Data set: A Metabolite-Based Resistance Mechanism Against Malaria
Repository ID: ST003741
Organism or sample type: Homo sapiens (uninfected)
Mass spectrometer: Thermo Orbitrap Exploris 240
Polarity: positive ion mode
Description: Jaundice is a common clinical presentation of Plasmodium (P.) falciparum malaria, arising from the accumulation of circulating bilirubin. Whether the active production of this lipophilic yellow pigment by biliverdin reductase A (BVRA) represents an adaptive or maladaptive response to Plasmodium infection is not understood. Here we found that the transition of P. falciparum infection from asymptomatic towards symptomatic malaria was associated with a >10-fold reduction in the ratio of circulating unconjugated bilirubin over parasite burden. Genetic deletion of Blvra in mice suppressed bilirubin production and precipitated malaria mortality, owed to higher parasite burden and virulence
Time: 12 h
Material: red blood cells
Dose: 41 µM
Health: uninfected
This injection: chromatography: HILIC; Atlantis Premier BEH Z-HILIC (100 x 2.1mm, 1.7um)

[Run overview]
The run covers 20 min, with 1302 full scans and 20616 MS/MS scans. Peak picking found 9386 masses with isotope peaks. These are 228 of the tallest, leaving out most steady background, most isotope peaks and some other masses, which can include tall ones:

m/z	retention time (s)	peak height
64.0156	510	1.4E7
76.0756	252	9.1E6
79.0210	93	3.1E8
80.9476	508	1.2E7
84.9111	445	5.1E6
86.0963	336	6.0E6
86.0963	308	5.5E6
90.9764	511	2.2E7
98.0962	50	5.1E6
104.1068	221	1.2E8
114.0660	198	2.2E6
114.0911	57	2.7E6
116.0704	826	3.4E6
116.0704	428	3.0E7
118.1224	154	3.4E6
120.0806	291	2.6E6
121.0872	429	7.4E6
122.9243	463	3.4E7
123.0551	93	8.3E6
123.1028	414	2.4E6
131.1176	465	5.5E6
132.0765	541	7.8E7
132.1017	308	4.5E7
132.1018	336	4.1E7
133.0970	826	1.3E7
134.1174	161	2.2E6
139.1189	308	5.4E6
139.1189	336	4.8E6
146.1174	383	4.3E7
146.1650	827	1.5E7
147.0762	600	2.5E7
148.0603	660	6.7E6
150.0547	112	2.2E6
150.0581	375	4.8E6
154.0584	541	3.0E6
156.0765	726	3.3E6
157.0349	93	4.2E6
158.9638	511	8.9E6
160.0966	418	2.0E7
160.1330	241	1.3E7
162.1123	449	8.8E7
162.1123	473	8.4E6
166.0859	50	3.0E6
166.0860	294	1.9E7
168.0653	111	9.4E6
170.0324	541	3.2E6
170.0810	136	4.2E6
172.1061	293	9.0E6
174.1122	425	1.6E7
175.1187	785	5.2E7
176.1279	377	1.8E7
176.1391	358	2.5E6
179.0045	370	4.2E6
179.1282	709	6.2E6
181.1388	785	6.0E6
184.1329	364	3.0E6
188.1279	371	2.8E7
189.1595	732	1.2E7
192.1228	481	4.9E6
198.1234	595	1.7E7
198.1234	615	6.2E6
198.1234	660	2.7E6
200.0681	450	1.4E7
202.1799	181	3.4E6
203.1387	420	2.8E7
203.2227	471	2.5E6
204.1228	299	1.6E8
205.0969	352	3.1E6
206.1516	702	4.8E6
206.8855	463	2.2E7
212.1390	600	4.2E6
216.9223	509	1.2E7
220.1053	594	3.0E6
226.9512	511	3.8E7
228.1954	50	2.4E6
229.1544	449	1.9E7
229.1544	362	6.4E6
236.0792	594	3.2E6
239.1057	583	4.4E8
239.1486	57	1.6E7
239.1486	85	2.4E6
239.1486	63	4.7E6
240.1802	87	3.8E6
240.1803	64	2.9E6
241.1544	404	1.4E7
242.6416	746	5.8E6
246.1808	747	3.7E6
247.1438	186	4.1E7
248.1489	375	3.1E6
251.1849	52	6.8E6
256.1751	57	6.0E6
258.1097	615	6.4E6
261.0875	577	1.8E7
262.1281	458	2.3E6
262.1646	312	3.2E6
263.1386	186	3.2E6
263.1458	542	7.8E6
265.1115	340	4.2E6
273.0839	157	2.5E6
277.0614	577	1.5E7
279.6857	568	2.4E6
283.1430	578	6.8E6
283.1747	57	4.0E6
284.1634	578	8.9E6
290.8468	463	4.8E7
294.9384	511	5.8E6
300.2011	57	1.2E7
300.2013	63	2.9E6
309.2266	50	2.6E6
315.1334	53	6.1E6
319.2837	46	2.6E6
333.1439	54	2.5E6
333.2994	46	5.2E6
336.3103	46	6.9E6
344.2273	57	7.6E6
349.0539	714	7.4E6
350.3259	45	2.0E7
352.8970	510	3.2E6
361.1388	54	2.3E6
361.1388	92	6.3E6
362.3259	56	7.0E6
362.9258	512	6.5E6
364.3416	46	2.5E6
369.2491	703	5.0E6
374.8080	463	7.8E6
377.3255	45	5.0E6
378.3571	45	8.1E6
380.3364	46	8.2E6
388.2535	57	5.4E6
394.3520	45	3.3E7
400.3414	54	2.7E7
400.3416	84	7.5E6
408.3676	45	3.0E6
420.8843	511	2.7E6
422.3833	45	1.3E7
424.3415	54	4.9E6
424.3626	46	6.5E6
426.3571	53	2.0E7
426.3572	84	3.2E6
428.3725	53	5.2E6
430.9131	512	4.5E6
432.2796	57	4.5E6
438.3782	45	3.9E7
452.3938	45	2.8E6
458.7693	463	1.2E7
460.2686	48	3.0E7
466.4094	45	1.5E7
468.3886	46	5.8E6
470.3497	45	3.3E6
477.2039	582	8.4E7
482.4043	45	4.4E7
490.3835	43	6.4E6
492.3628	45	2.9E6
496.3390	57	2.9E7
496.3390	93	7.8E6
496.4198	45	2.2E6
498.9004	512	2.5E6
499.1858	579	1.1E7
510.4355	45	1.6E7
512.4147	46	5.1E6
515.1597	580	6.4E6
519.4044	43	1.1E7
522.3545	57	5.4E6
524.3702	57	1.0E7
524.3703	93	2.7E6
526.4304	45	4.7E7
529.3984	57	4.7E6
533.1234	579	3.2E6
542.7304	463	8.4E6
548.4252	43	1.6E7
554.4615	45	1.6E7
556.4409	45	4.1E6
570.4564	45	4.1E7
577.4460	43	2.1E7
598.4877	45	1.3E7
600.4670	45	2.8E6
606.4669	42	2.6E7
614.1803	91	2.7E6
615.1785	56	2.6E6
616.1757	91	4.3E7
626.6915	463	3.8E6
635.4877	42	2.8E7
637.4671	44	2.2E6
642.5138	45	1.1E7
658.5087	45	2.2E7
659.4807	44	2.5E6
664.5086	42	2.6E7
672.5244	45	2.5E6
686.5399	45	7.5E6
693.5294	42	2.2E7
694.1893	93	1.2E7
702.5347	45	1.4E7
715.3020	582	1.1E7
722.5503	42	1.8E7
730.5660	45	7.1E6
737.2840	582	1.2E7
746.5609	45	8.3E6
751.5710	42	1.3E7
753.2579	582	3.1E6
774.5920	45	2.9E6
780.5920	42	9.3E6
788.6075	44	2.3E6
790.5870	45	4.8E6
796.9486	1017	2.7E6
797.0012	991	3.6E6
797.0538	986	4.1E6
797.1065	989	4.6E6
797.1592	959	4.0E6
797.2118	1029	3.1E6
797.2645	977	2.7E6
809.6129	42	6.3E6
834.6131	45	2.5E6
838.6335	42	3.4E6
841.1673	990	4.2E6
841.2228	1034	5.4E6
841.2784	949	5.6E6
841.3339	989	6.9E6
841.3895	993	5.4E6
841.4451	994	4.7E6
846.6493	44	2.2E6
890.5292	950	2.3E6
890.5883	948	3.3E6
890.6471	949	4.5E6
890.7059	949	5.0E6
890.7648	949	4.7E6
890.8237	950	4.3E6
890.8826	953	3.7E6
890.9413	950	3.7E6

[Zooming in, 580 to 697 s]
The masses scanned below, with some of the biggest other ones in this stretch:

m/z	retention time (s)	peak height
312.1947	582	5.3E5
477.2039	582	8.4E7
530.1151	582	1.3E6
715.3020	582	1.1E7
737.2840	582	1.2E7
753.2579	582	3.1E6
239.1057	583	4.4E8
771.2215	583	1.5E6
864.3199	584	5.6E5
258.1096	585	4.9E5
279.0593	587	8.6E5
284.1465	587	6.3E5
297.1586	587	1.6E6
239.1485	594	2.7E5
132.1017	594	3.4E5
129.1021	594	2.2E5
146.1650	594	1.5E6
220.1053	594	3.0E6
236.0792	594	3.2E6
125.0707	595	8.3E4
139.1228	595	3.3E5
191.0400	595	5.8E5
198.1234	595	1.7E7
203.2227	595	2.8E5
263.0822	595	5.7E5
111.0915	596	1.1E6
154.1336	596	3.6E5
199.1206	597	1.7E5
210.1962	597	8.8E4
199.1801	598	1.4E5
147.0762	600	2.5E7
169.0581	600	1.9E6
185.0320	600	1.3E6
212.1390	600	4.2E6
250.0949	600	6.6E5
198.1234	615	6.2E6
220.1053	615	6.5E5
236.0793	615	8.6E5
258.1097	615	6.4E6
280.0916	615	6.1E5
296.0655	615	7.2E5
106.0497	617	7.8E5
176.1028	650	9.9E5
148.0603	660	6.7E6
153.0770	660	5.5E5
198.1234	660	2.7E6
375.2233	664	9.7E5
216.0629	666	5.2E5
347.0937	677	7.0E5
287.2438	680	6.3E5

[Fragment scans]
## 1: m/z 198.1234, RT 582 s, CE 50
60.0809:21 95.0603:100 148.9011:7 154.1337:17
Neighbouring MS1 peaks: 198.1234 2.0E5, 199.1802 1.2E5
Likely Hercynine, C[N+](C)(C)C(Cc1cnc[nH]1)C(=O)[O-] (C9H15N3O2, [M+H]+). Confidence 0.71. Class: Carboxylic acids and derivatives.
Possible structures for C9H15N3O2 [M+H]+ (probability):
  Hercynine, C[N+](C)(C)C(Cc1cnc[nH]1)C(=O)[O-] 0.71
  not listed 0.29
Peaks:
  154.1337 = C8H16N3+ (CO2 lost)
  95.0603 = C5H7N2+
  60.0809 = C3H10N+ protonated trimethylamine

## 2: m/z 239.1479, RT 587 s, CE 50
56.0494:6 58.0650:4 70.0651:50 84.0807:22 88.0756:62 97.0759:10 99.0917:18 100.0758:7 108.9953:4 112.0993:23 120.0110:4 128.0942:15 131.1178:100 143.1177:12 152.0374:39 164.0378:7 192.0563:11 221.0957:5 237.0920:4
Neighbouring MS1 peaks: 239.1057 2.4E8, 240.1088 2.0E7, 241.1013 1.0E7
Small ions: 143.1177 C7H15N2O+, 131.1178 C6H15N2O+, 100.0758 C5H10NO+, 99.0917 C5H11N2+, 97.0759 C5H9N2+, 88.0756 C4H10NO+, 84.0807 C5H10N+, 70.0651 C4H8N+, 56.0494 C3H6N+. Commonly read as 84.0807 (lysine or pipecolate immonium), 70.0651 (proline immonium), though other structures fit. The spectrum may be mixed.

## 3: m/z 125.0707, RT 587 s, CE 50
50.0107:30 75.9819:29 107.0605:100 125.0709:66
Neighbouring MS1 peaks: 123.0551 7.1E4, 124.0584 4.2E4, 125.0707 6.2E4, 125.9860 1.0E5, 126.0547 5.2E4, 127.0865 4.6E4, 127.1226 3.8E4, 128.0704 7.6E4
Likely formula C6H8N2O ([M+H]+, ion C6H9N2O+). Confidence 0.91.
Possible structures for C6H8N2O [M+H]+ (probability):
  4-aminopyridine-3-methanol, Nc1ccncc1CO 0.13
  (2-amino-3-pyridinyl)methanol, Nc1ncccc1CO 0.06
  1H-1,4-diazepin-6-ylmethanol, OCC1=CNC=CN=C1 0.04
  not listed 0.77
Peaks:
  125.0709 = precursor
  107.0605 = C6H7N2+ (H2O lost)

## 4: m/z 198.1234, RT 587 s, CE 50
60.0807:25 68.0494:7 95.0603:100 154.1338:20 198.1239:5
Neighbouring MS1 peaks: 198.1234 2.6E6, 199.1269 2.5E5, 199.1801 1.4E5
Likely Hercynine, C[N+](C)(C)C(Cc1cnc[nH]1)C(=O)[O-] (C9H15N3O2, [M+H]+). Confidence 0.71. Class: Carboxylic acids and derivatives.
Possible structures for C9H15N3O2 [M+H]+ (probability):
  Hercynine, C[N+](C)(C)C(Cc1cnc[nH]1)C(=O)[O-] 0.71
  not listed 0.29
Peaks:
  198.1239 = precursor
  154.1338 = C8H16N3+ (CO2 lost)
  95.0603 = C5H7N2+
  68.0494 = C4H6N+
  60.0807 = C3H10N+ protonated trimethylamine

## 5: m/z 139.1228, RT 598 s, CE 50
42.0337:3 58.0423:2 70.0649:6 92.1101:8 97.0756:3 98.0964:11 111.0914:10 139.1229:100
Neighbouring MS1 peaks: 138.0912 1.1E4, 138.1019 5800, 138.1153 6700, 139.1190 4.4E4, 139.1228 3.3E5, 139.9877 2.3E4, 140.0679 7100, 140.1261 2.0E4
Ion formula C8H15N2+; adduct and structure open. Confidence 1.00.
Peaks:
  139.1229 = precursor
  111.0914 = C6H11N2+ (C2H4 lost)
  98.0964 = C6H12N+ (C2H3N lost)
  97.0756 = C5H9N2+ (C3H6 lost)
  70.0649 = C4H8N+ (C4H7N lost)
  42.0337 = C2H4N+ (C6H11N lost)

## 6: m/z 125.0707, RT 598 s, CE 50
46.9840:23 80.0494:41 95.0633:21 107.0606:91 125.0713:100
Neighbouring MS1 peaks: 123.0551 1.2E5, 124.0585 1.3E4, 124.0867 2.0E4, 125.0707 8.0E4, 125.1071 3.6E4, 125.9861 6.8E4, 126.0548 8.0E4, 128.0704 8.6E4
Likely formula C6H8N2O ([M+H]+, ion C6H9N2O+). Confidence 0.92.
Peaks:
  125.0713 = precursor
  107.0606 = C6H7N2+ (H2O lost)
  80.0494 = C5H6N+ (CH3NO lost)

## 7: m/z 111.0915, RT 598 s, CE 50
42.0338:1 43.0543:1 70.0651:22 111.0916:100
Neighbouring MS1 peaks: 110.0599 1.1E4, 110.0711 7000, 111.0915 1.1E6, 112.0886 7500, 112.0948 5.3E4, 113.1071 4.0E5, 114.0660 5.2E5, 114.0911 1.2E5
Ion formula C6H11N2+; adduct and structure open. Confidence 0.99.
Peaks:
  111.0916 = precursor
  70.0651 = C4H8N+ (C2H3N lost)
  43.0543 = C3H7+ (C3H4N2 lost)

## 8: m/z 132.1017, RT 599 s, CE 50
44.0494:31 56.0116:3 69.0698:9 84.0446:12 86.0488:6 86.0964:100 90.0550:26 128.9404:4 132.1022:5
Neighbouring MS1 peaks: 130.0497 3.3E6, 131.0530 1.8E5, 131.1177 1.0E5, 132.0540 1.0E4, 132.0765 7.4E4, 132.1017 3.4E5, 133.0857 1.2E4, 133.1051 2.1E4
Ion formula C6H14NO2+; adduct and structure open. Confidence 1.00. Class: Carboxylic acids and derivatives.
Peaks:
  132.1022 = precursor
  90.0550 = C3H8NO2+ (C3H6 lost)
  86.0964 = C5H12N+ (CH2O2 lost)
  84.0446 = C4H6NO+
  69.0698 = C5H9+ (CH5NO2 lost)
  44.0494 = C2H6N+ (C4H8O2 lost)

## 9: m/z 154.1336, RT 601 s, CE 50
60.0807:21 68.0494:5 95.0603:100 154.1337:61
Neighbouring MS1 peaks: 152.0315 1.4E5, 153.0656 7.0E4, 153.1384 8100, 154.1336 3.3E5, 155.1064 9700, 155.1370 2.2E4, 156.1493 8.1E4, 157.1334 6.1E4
This mass peaks at the same time as that of scan 1, which has this ion among its fragments, so it may be a piece broken off in the ion source. From this scan alone: Ion formula C8H16N3+; adduct and structure open. May be an in-source fragment. Confidence 1.00.
Peaks:
  154.1337 = precursor
  95.0603 = C5H7N2+ (C3H9N lost)
  68.0494 = C4H6N+ (C4H10N2 lost)
  60.0807 = C3H10N+ (C5H6N2 lost)

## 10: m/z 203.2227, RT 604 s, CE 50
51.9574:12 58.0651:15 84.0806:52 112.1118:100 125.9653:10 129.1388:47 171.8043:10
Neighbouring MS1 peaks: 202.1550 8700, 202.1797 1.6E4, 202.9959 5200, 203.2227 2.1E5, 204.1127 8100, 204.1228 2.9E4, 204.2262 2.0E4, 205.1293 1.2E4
Spermine, NCCCNCCCCNCCCN; C10H26N4, [M+H]+. No standard was run. Confidence 0.91. Class: Organonitrogen compounds.
Possible structures for C10H26N4 [M+H]+ (probability):
  Spermine, NCCCNCCCCNCCCN 0.91
  not listed 0.09
Peaks:
  129.1388 = C7H17N2+ (*CCCCNCCCN)
  84.0806 = C5H10N+
  58.0651 = C3H8N+

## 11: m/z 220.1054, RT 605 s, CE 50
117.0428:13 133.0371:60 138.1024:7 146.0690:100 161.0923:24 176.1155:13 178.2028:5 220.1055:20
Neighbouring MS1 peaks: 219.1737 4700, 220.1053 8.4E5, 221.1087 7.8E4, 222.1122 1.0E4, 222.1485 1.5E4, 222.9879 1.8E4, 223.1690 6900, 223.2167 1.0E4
This mass peaks at the same time as that of scan 1, and the two masses fit one molecule, C9H15N3O2, as [M+H]+ there and [M+Na]+ here. [M+Na]+ of C9H15N3O2; best candidate, uncertain: Hercynine, C[N+](C)(C)C(Cc1cnc[nH]1)C(=O)[O-]. Confidence 0.58. Class: Carboxylic acids and derivatives.
Possible structures for C9H15N3O2 [M+Na]+ (probability):
  Hercynine, C[N+](C)(C)C(Cc1cnc[nH]1)C(=O)[O-] 0.58
  not listed 0.42
Peaks:
  220.1055 = precursor
  176.1155 = C8H15N3Na+ (CO2 lost)
  146.0690 = C6H9N3Na+ (C3H6O2 lost)
  138.1024 = C7H12N3+ (C2H3NaO2 lost)
  133.0371 = C5H6N2NaO+ (C4H9NO lost)
  117.0428 = C5H6N2Na+

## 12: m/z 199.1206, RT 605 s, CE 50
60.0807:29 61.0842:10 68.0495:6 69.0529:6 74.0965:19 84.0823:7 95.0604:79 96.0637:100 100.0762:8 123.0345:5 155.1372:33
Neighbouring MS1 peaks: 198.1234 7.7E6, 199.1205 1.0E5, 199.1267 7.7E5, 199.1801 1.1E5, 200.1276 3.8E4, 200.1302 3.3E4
Small ions: 95.0604 C5H7N2+, 74.0965 C4H12N+, 68.0495 C4H6N+, 60.0807 C3H10N+. The spectrum may be mixed.

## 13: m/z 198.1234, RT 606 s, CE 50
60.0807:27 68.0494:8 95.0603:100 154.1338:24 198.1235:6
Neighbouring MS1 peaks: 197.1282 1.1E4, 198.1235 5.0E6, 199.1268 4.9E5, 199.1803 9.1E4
Likely Hercynine, C[N+](C)(C)C(Cc1cnc[nH]1)C(=O)[O-] (C9H15N3O2, [M+H]+). Confidence 0.71. Class: Carboxylic acids and derivatives.
Possible structures for C9H15N3O2 [M+H]+ (probability):
  Hercynine, C[N+](C)(C)C(Cc1cnc[nH]1)C(=O)[O-] 0.71
  not listed 0.29
Peaks:
  198.1235 = precursor
  154.1338 = C8H16N3+ (CO2 lost)
  95.0603 = C5H7N2+
  68.0494 = C4H6N+
  60.0807 = C3H10N+ protonated trimethylamine

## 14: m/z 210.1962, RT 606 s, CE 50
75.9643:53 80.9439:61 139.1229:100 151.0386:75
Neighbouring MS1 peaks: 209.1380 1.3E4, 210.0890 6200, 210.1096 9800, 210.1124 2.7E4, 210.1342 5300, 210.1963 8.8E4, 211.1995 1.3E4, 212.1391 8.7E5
Ion formula C12H24N3+; adduct and structure open. A better scan would help confirm this. Much of the strong signal is not assigned to this ion.

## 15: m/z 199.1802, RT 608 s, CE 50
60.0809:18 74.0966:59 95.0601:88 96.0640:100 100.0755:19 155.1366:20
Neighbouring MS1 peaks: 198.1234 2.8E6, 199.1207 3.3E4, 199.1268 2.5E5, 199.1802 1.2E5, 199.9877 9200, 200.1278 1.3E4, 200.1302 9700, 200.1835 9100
Ion formula probably C11H23N2O+. Confidence 0.54. The spectrum may be mixed.
Peaks:
  100.0755 = C5H10NO+ (C6H13N lost)
  95.0601 = C5H7N2+
  74.0966 = C4H12N+
  60.0809 = C3H10N+

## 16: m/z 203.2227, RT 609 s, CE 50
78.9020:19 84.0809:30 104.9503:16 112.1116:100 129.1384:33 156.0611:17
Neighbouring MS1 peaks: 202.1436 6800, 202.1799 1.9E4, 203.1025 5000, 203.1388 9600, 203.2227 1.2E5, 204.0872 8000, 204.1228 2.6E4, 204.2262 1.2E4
Likely Spermine, NCCCNCCCCNCCCN (C10H26N4, [M+H]+). Much of the strong signal is not assigned to this ion.

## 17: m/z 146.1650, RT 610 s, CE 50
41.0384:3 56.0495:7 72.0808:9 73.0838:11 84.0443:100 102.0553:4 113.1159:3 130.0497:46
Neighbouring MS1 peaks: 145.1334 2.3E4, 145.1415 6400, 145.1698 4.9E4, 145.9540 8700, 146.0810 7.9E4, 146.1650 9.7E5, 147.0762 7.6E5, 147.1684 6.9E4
Ion formula C7H20N3+; adduct and structure open. Much of the strong signal is not assigned to this ion.

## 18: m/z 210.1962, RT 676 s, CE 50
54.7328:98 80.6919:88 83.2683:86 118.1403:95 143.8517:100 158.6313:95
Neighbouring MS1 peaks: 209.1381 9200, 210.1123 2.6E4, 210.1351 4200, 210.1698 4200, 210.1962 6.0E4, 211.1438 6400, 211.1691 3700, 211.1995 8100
Ion formula probably C12H24N3+. A better scan would help confirm this. Much of the strong signal is not assigned to this ion.

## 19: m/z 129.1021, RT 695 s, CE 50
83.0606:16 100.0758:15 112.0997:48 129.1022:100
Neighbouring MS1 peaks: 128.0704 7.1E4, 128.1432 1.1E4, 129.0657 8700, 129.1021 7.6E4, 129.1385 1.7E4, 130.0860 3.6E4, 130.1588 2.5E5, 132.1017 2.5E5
Likely formula C6H12N2O ([M+H]+, ion C6H13N2O+). Confidence 0.87.
Peaks:
  129.1022 = precursor
  100.0758 = C5H10NO+ (CH3N lost)
  83.0606 = C4H7N2+ (C2H6O lost)

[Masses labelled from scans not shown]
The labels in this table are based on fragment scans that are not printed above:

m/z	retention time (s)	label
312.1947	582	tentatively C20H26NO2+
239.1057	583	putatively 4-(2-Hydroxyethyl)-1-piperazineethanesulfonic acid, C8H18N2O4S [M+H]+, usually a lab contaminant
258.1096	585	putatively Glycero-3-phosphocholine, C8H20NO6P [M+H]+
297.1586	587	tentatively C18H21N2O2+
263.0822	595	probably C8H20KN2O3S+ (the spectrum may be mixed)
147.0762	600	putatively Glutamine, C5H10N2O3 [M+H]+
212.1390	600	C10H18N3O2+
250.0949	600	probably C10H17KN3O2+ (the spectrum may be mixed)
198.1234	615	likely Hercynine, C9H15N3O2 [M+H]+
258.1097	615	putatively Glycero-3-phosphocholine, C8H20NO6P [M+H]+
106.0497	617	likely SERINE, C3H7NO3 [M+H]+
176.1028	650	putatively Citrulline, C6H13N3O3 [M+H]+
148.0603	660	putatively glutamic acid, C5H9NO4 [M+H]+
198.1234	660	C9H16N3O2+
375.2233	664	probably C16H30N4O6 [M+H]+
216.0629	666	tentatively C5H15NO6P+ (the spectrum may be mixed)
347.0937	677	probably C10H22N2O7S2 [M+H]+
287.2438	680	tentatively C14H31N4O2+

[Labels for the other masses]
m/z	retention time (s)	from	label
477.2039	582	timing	probably [2M+H]+ of the molecule that gives 239.1057 (C8H18N2O4S), usually a lab contaminant
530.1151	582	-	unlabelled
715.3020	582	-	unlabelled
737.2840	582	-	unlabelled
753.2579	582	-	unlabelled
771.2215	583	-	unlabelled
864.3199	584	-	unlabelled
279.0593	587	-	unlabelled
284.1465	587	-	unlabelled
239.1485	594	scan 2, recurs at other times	unlabelled (perhaps background, or a peak's tail)
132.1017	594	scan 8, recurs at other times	C6H14NO2+ (perhaps background, or a peak's tail)
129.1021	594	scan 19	probably C6H12N2O [M+H]+
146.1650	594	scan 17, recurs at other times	probably C7H20N3+ (the spectrum may be mixed) (perhaps background, or a peak's tail)
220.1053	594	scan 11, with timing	probably [M+Na]+ of the molecule that gives 198.1234 (likely Hercynine)
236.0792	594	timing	probably [M+K]+ of the molecule that gives 198.1234 (likely Hercynine)
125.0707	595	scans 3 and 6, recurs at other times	probably C6H8N2O [M+H]+ (perhaps background, or a peak's tail)
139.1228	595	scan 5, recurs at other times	C8H15N2+ (perhaps background, or a peak's tail)
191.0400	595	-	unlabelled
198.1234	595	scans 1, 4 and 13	likely Hercynine, C9H15N3O2 [M+H]+
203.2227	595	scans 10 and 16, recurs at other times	Spermine, C10H26N4 [M+H]+ (perhaps background, or a peak's tail)
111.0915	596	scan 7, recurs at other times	C6H11N2+ (perhaps background, or a peak's tail)
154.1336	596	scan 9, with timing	C8H16N3+, probably an in-source fragment of the molecule that gives 198.1234 (likely Hercynine)
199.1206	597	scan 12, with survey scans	probably an isotope peak of 198.1234
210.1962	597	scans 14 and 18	probably C12H24N3+ (the spectrum may be mixed)
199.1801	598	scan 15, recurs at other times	tentatively C11H23N2O+ (the spectrum may be mixed) (perhaps background, or a peak's tail)
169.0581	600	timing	probably [M+Na]+ of the molecule that gives 147.0762 (putatively Glutamine)
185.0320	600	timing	probably [M+K]+ of the molecule that gives 147.0762 (putatively Glutamine)
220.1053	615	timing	probably [M+Na]+ of the molecule that gives 198.1234 (likely Hercynine)
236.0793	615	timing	probably [M+K]+ of the molecule that gives 198.1234 (likely Hercynine)
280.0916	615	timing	probably [M+Na]+ of the molecule that gives 258.1097 (putatively Glycero-3-phosphocholine)
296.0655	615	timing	probably [M+K]+ of the molecule that gives 258.1097 (putatively Glycero-3-phosphocholine)
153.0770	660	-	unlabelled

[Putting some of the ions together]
- At 583 s, 2 masses probably come from one molecule, putatively 4-(2-Hydroxyethyl)-1-piperazineethanesulfonic acid (C8H18N2O4S), usually a lab contaminant: 239.1057 [M+H]+ and 477.2039 [2M+H]+.
- At 595 s, 4 masses probably come from one molecule, likely Hercynine (C9H15N3O2): 198.1234 [M+H]+, 220.1053 [M+Na]+, 236.0792 [M+K]+ and 154.1336 fragment.
- At 600 s, 3 masses probably come from one molecule, putatively Glutamine (C5H10N2O3): 147.0762 [M+H]+, 169.0581 [M+Na]+ and 185.0320 [M+K]+.
- At 615 s, 3 masses probably come from one molecule, putatively Glycero-3-phosphocholine (C8H20NO6P): 258.1097 [M+H]+, 280.0916 [M+Na]+ and 296.0655 [M+K]+.
- At 615 s, 3 masses probably come from one molecule, likely Hercynine (C9H15N3O2): 198.1234 [M+H]+, 220.1053 [M+Na]+ and 236.0793 [M+K]+.